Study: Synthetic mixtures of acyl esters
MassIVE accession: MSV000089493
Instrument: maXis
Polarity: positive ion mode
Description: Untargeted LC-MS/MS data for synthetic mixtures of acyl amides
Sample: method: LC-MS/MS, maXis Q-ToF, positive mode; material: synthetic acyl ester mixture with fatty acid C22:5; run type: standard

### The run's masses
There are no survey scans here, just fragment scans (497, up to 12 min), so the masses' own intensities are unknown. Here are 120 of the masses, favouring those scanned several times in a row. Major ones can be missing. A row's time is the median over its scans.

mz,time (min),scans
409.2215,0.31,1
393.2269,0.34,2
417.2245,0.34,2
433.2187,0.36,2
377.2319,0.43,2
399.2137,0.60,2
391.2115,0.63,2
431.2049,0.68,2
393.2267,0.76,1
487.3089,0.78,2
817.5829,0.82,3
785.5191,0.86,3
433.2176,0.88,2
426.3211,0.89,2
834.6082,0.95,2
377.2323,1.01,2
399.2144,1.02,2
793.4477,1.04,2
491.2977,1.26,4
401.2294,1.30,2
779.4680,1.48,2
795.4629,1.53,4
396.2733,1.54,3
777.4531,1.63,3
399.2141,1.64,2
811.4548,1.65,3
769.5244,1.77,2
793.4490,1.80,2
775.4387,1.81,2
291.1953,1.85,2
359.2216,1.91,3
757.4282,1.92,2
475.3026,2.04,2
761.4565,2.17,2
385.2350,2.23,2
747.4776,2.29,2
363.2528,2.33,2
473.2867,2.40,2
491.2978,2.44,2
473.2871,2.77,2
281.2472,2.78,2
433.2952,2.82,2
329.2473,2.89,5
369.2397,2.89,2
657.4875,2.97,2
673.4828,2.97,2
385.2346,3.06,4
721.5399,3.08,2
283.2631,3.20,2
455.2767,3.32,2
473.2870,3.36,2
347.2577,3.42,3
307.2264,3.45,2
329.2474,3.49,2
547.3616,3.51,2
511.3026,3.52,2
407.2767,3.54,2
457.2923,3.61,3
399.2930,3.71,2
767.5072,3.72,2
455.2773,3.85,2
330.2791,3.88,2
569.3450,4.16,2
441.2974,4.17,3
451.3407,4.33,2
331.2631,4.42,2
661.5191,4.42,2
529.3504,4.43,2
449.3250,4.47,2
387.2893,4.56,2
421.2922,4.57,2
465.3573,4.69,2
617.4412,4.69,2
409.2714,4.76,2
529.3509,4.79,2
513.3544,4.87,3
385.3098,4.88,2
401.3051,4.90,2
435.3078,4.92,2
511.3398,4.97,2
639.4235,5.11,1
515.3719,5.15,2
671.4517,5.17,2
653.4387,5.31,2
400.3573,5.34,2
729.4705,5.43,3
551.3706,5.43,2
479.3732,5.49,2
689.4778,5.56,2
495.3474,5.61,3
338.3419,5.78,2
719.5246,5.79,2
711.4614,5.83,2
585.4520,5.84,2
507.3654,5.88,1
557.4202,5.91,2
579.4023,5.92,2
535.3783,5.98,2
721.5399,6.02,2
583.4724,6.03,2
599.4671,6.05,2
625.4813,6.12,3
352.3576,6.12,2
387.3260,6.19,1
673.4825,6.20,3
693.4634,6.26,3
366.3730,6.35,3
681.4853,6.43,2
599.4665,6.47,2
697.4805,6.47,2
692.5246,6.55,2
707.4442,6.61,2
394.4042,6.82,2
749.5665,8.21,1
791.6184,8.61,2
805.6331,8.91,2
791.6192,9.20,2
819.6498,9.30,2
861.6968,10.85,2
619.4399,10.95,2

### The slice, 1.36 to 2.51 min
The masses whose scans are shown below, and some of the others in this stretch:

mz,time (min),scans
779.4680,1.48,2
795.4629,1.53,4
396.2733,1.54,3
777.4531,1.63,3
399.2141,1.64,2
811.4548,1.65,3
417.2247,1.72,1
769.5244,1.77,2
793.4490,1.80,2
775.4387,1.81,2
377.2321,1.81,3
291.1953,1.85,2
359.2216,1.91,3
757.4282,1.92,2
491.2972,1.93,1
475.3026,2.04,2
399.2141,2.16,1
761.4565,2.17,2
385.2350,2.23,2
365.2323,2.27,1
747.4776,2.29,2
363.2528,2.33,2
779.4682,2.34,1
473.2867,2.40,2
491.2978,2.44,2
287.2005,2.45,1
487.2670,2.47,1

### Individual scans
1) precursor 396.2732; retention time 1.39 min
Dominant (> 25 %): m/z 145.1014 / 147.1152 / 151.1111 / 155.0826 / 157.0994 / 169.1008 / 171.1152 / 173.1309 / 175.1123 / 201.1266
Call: Low-mass fragments fit 151.1111 C10H15O+. No confident formula. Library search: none.

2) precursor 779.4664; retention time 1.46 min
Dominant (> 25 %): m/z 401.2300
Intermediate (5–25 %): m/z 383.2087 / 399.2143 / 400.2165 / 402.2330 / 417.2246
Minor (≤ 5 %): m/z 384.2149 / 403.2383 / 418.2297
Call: Best ion formula, uncertain: C44H68NaO10+.

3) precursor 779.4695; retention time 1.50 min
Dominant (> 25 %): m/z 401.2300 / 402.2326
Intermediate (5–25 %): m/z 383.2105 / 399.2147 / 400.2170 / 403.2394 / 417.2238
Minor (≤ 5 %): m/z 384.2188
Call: Best ion formula, uncertain: C44H68NaO10+.
Peak formulas, by exact mass: 399.2147: C24H31O5+

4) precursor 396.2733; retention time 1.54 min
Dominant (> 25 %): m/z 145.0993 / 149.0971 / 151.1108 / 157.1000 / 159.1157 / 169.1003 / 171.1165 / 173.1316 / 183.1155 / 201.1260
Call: C22H38NO5+; most likely C22H34O5 as [M+NH4]+. No structure assigned.
Peak formulas, by exact mass: 151.1108: C10H15O+; 183.1155: C14H15+; 201.1260: C14H17O+

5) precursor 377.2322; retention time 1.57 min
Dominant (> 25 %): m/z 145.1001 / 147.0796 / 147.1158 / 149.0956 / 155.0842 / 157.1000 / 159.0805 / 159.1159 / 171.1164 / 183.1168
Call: C22H33O5+; most likely C22H32O5 as [M+H]+. No structure assigned.
Peak formulas, by exact mass: 147.0796: C10H11O+; 149.0956: C10H13O+; 155.0842: C12H11+; 159.0805: C11H11O+; 183.1168: C14H15+ (C8H18O5 lost)

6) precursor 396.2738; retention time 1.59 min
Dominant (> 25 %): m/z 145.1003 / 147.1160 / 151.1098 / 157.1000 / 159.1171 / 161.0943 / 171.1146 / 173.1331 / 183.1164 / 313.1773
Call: No confident formula. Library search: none.

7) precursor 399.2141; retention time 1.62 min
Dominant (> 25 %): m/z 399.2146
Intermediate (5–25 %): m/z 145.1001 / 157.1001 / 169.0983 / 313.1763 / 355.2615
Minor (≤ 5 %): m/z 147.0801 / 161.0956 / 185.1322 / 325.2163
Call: C22H32NaO5+; most likely C22H32O5 as [M+Na]+. No structure assigned.
Peak formulas, by exact mass: 147.0801: C10H11O+; 161.0956: C11H13O+; 313.1763: C18H26NaO3+ (C4H6O2 lost); 325.2163: C22H29O2+

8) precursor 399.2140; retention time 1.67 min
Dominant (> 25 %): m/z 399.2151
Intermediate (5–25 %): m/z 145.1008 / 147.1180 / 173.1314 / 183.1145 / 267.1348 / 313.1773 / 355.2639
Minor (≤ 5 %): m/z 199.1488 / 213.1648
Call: No confident formula. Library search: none.

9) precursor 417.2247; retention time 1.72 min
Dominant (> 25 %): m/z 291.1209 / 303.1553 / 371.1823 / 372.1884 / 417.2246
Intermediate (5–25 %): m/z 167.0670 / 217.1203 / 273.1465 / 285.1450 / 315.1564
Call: Best ion formula, uncertain: C22H34NaO6+.
Peak formulas, by exact mass: 167.0670: C7H12NaO3+; 273.1465: C17H21O3+; 285.1450: C16H22NaO3+ (C6H12O3 lost); 291.1209: C16H19O5+; 303.1553: C16H24NaO4+ (C6H10O2 lost); 371.1823: C20H28NaO5+ (C2H6O lost); 417.2246: C22H34NaO6+ (precursor)

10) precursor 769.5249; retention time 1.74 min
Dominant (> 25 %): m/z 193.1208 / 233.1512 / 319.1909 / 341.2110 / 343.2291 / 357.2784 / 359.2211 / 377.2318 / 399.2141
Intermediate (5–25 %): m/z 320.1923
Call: No confident formula. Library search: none.

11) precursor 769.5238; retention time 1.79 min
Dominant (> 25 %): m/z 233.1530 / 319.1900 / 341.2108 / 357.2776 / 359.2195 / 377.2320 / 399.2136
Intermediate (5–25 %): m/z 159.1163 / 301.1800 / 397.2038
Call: No confident formula. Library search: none.

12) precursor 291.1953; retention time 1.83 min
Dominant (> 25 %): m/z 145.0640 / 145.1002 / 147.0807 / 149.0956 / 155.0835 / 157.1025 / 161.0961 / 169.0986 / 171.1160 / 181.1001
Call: C18H27O3+; most likely C18H26O3 as [M+H]+. No structure assigned.
Peak formulas, by exact mass: 145.0640: C10H9O+ (C8H18O2 lost); 147.0807: C10H11O+ (C8H16O2 lost); 149.0956: C10H13O+ (C8H14O2 lost); 161.0961: C11H13O+ (C7H14O2 lost)

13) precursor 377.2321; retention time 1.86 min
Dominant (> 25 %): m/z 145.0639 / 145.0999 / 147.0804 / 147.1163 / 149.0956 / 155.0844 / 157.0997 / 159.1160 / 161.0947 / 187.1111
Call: C22H33O5+; most likely C22H32O5 as [M+H]+. No structure assigned.
Peak formulas, by exact mass: 145.0639: C10H9O+; 147.0804: C10H11O+; 149.0956: C10H13O+; 155.0844: C12H11+; 161.0947: C11H13O+; 187.1111: C13H15O+ (C9H18O4 lost)

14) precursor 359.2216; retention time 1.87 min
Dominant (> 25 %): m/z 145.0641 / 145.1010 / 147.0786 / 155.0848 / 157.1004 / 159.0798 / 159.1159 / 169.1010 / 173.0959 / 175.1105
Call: C22H31O4+; most likely C22H30O4 as [M+H]+. No structure assigned.
Peak formulas, by exact mass: 145.0641: C10H9O+; 155.0848: C12H11+; 159.0798: C11H11O+; 173.0959: C12H13O+ (C10H18O3 lost); 175.1105: C12H15O+ (C10H16O3 lost)

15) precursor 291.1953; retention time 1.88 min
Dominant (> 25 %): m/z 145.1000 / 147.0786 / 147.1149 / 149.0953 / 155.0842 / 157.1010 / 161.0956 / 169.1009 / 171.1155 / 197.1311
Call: C18H27O3+; most likely C18H26O3 as [M+H]+. No structure assigned.
Peak formulas, by exact mass: 149.0953: C10H13O+ (C8H14O2 lost); 155.0842: C12H11+; 161.0956: C11H13O+ (C7H14O2 lost); 197.1311: C15H17+

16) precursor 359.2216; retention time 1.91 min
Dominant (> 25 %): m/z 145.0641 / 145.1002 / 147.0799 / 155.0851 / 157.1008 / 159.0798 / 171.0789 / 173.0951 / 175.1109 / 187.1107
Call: C22H31O4+; most likely C22H30O4 as [M+H]+. No structure assigned.
Peak formulas, by exact mass: 145.0641: C10H9O+; 147.0799: C10H11O+; 155.0851: C12H11+; 159.0798: C11H11O+; 171.0789: C12H11O+ (C10H20O3 lost); 173.0951: C12H13O+ (C10H18O3 lost); 175.1109: C12H15O+ (C10H16O3 lost); 187.1107: C13H15O+ (C9H16O3 lost)

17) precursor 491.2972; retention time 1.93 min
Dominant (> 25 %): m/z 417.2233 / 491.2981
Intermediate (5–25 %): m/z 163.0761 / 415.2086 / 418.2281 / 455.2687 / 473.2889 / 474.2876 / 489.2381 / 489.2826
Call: Best ion formula, uncertain: C26H44NaO7+.
Peak formulas, by exact mass: 417.2233: C22H34NaO6+ (C4H10O lost); 491.2981: C26H44NaO7+ (precursor)

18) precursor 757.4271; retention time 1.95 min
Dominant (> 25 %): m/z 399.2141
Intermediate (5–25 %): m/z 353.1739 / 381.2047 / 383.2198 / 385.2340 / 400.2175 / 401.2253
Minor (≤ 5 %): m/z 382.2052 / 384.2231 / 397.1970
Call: Ranked ion formulas (unconfirmed): C41H61N2O11+, score 0.21. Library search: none.

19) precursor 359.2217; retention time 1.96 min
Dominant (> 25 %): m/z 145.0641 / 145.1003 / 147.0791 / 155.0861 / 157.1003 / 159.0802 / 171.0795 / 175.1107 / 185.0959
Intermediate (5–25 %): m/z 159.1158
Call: The ion is C22H31O4+.
Peak formulas, by exact mass: 145.0641: C10H9O+; 147.0791: C10H11O+; 159.0802: C11H11O+; 171.0795: C12H11O+ (C10H20O3 lost); 175.1107: C12H15O+ (C10H16O3 lost); 185.0959: C13H13O+ (C9H18O3 lost)

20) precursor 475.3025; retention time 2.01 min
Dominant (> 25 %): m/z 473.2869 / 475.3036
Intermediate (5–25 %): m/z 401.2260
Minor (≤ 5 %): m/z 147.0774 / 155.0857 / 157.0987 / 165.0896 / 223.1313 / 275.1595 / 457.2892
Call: Best ion formula, uncertain: C26H44NaO6+.

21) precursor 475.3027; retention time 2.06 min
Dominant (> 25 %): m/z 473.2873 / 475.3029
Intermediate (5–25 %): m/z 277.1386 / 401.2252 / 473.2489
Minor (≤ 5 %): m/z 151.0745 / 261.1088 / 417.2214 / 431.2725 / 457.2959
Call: Best ion formula, uncertain: C26H44NaO6+.

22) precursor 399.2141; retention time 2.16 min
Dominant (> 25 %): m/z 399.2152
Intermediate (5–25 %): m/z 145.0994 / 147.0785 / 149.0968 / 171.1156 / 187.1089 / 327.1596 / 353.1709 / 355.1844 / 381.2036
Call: Mass differences fit C2H6O to 353.1709. No confident formula. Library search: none.

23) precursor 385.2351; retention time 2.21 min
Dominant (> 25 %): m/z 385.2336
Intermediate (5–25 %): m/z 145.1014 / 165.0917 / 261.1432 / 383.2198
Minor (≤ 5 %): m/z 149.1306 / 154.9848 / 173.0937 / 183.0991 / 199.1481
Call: Best ion formula, uncertain: C22H34NaO4+.

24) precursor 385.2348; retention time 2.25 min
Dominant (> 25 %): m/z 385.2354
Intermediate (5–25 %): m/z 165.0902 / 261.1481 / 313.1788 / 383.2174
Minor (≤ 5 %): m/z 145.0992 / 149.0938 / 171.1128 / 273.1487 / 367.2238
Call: Best ion formula, uncertain: C22H34NaO4+.
Peak formulas, by exact mass: 149.0938: C8H14NaO+; 165.0902: C10H13O2+; 261.1481: C16H21O3+ (C6H13NaO lost); 273.1487: C17H21O3+; 367.2238: C22H32NaO3+ (H2O lost); 385.2354: C22H34NaO4+ (precursor)

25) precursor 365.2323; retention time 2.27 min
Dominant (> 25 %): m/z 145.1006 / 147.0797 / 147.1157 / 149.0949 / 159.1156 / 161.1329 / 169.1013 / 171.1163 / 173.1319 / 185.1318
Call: C21H33O5+; most likely C21H32O5 as [M+H]+. No structure assigned.
Possible structures for C21H32O5 [M+H]+ (probability): 5beta-dihydrocortisol, CC12CCC(=O)CC1CCC1C2C(O)CC2(C)C1CCC2(O)C(=O)CO (8%); CC(=O)OCC1(C)C(O)CCC2(C)C1CC(O)C13CC(=O)C(CCC21)C3 (4%); Mycinamicin IV aglycone, CCC1OC(=O)C=CC(C)C(O)C(C)CC(C)C(=O)C=CC=CC1CO (3%); not listed (85%)
Peak formulas, by exact mass: 147.0797: C10H11O+; 149.0949: C10H13O+

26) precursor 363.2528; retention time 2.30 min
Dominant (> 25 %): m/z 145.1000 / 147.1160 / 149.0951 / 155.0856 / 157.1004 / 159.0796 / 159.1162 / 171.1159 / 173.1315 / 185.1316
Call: C22H35O4+; most likely C22H34O4 as [M+H]+. No structure assigned.
Peak formulas, by exact mass: 149.0951: C10H13O+; 155.0856: C12H11+; 159.0796: C11H11O+

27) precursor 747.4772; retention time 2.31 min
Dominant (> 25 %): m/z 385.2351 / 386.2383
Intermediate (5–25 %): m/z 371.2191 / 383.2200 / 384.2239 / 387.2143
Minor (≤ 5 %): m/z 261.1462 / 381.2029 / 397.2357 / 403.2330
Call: Appears at about the same time as scan 26, and together they fit one molecule, C22H34O4, as [M+H]+ there and [2M+Na]+ here. So this ion is probably C44H68NaO8+.
Peak formulas, by exact mass: 261.1462: C14H22NaO3+; 383.2200: C24H31O4+

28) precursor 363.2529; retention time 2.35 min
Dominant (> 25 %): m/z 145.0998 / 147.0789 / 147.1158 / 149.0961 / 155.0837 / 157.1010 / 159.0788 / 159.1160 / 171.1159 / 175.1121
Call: C22H35O4+; most likely C22H34O4 as [M+H]+. No structure assigned.
Peak formulas, by exact mass: 147.0789: C10H11O+; 149.0961: C10H13O+

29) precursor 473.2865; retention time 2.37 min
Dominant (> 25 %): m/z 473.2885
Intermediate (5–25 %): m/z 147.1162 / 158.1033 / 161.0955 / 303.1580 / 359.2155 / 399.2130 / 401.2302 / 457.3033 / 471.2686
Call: No confident formula. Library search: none.

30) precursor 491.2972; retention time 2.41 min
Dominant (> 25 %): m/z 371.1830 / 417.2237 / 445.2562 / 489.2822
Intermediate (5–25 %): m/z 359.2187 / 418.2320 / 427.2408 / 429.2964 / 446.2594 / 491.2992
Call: Best ion formula, uncertain: C26H44NaO7+.
Peak formulas, by exact mass: 359.2187: C20H32NaO4+ (C6H12O3 lost); 417.2237: C22H34NaO6+ (C4H10O lost); 418.2320: C22H35NaO6+•; 429.2964: C25H42NaO4+ (CH2O3 lost); 445.2562: C24H38NaO6+ (C2H6O lost); 491.2992: C26H44NaO7+ (precursor)

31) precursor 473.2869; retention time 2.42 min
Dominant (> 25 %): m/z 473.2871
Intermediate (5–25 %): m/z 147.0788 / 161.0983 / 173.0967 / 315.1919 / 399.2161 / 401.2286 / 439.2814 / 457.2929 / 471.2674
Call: Best ion formula, uncertain: C26H42NaO6+.

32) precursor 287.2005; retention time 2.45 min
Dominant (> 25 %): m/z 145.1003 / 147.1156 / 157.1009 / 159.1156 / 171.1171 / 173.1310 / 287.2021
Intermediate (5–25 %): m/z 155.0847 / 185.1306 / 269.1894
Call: The ion is C19H27O2+.
Peak formulas, by exact mass: 155.0847: C12H11+ (C7H16O2 lost); 269.1894: C19H25O+ (H2O lost); 287.2021: C19H27O2+ (precursor)

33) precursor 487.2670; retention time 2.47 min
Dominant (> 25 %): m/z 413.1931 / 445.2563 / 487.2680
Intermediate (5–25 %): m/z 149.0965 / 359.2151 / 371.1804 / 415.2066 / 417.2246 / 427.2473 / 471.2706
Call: Mass differences fit C2H2O to 445.2563. No confident formula. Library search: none.

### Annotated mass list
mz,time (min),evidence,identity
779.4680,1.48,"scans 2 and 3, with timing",probably [2M+Na]+ of the molecule that gives 396.2733 (C22H34O5)
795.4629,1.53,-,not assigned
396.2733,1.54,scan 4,probably C22H34O5 [M+NH4]+
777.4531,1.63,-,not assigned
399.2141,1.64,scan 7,probably C22H32O5 [M+Na]+
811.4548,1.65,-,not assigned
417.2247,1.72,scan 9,tentatively C22H34NaO6+
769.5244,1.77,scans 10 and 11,not assigned
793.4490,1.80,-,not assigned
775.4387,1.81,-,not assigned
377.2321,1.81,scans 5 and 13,probably C22H32O5 [M+H]+
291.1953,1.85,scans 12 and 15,probably C18H26O3 [M+H]+
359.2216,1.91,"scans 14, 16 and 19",probably C22H30O4 [M+H]+
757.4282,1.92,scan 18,not assigned
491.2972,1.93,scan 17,tentatively C26H44NaO7+
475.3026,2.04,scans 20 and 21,tentatively C26H44NaO6+
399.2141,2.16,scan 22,not assigned
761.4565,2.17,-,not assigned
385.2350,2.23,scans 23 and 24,tentatively C22H34NaO4+
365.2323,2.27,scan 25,probably C21H32O5 [M+H]+
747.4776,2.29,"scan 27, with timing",probably [2M+Na]+ of the molecule that gives 363.2528 (C22H34O4)
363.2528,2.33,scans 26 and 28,probably C22H34O4 [M+H]+
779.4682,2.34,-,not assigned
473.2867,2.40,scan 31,tentatively C26H42NaO6+
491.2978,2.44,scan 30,tentatively C26H44NaO7+
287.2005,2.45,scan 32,C19H27O2+
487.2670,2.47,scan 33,not assigned

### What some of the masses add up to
- At 1.54 min, 2 masses probably come from one molecule, C22H34O5: 396.2733 [M+NH4]+ and 779.4680 [2M+Na]+.
- At 2.33 min, 2 masses probably come from one molecule, C22H34O4: 363.2528 [M+H]+ and 747.4776 [2M+Na]+.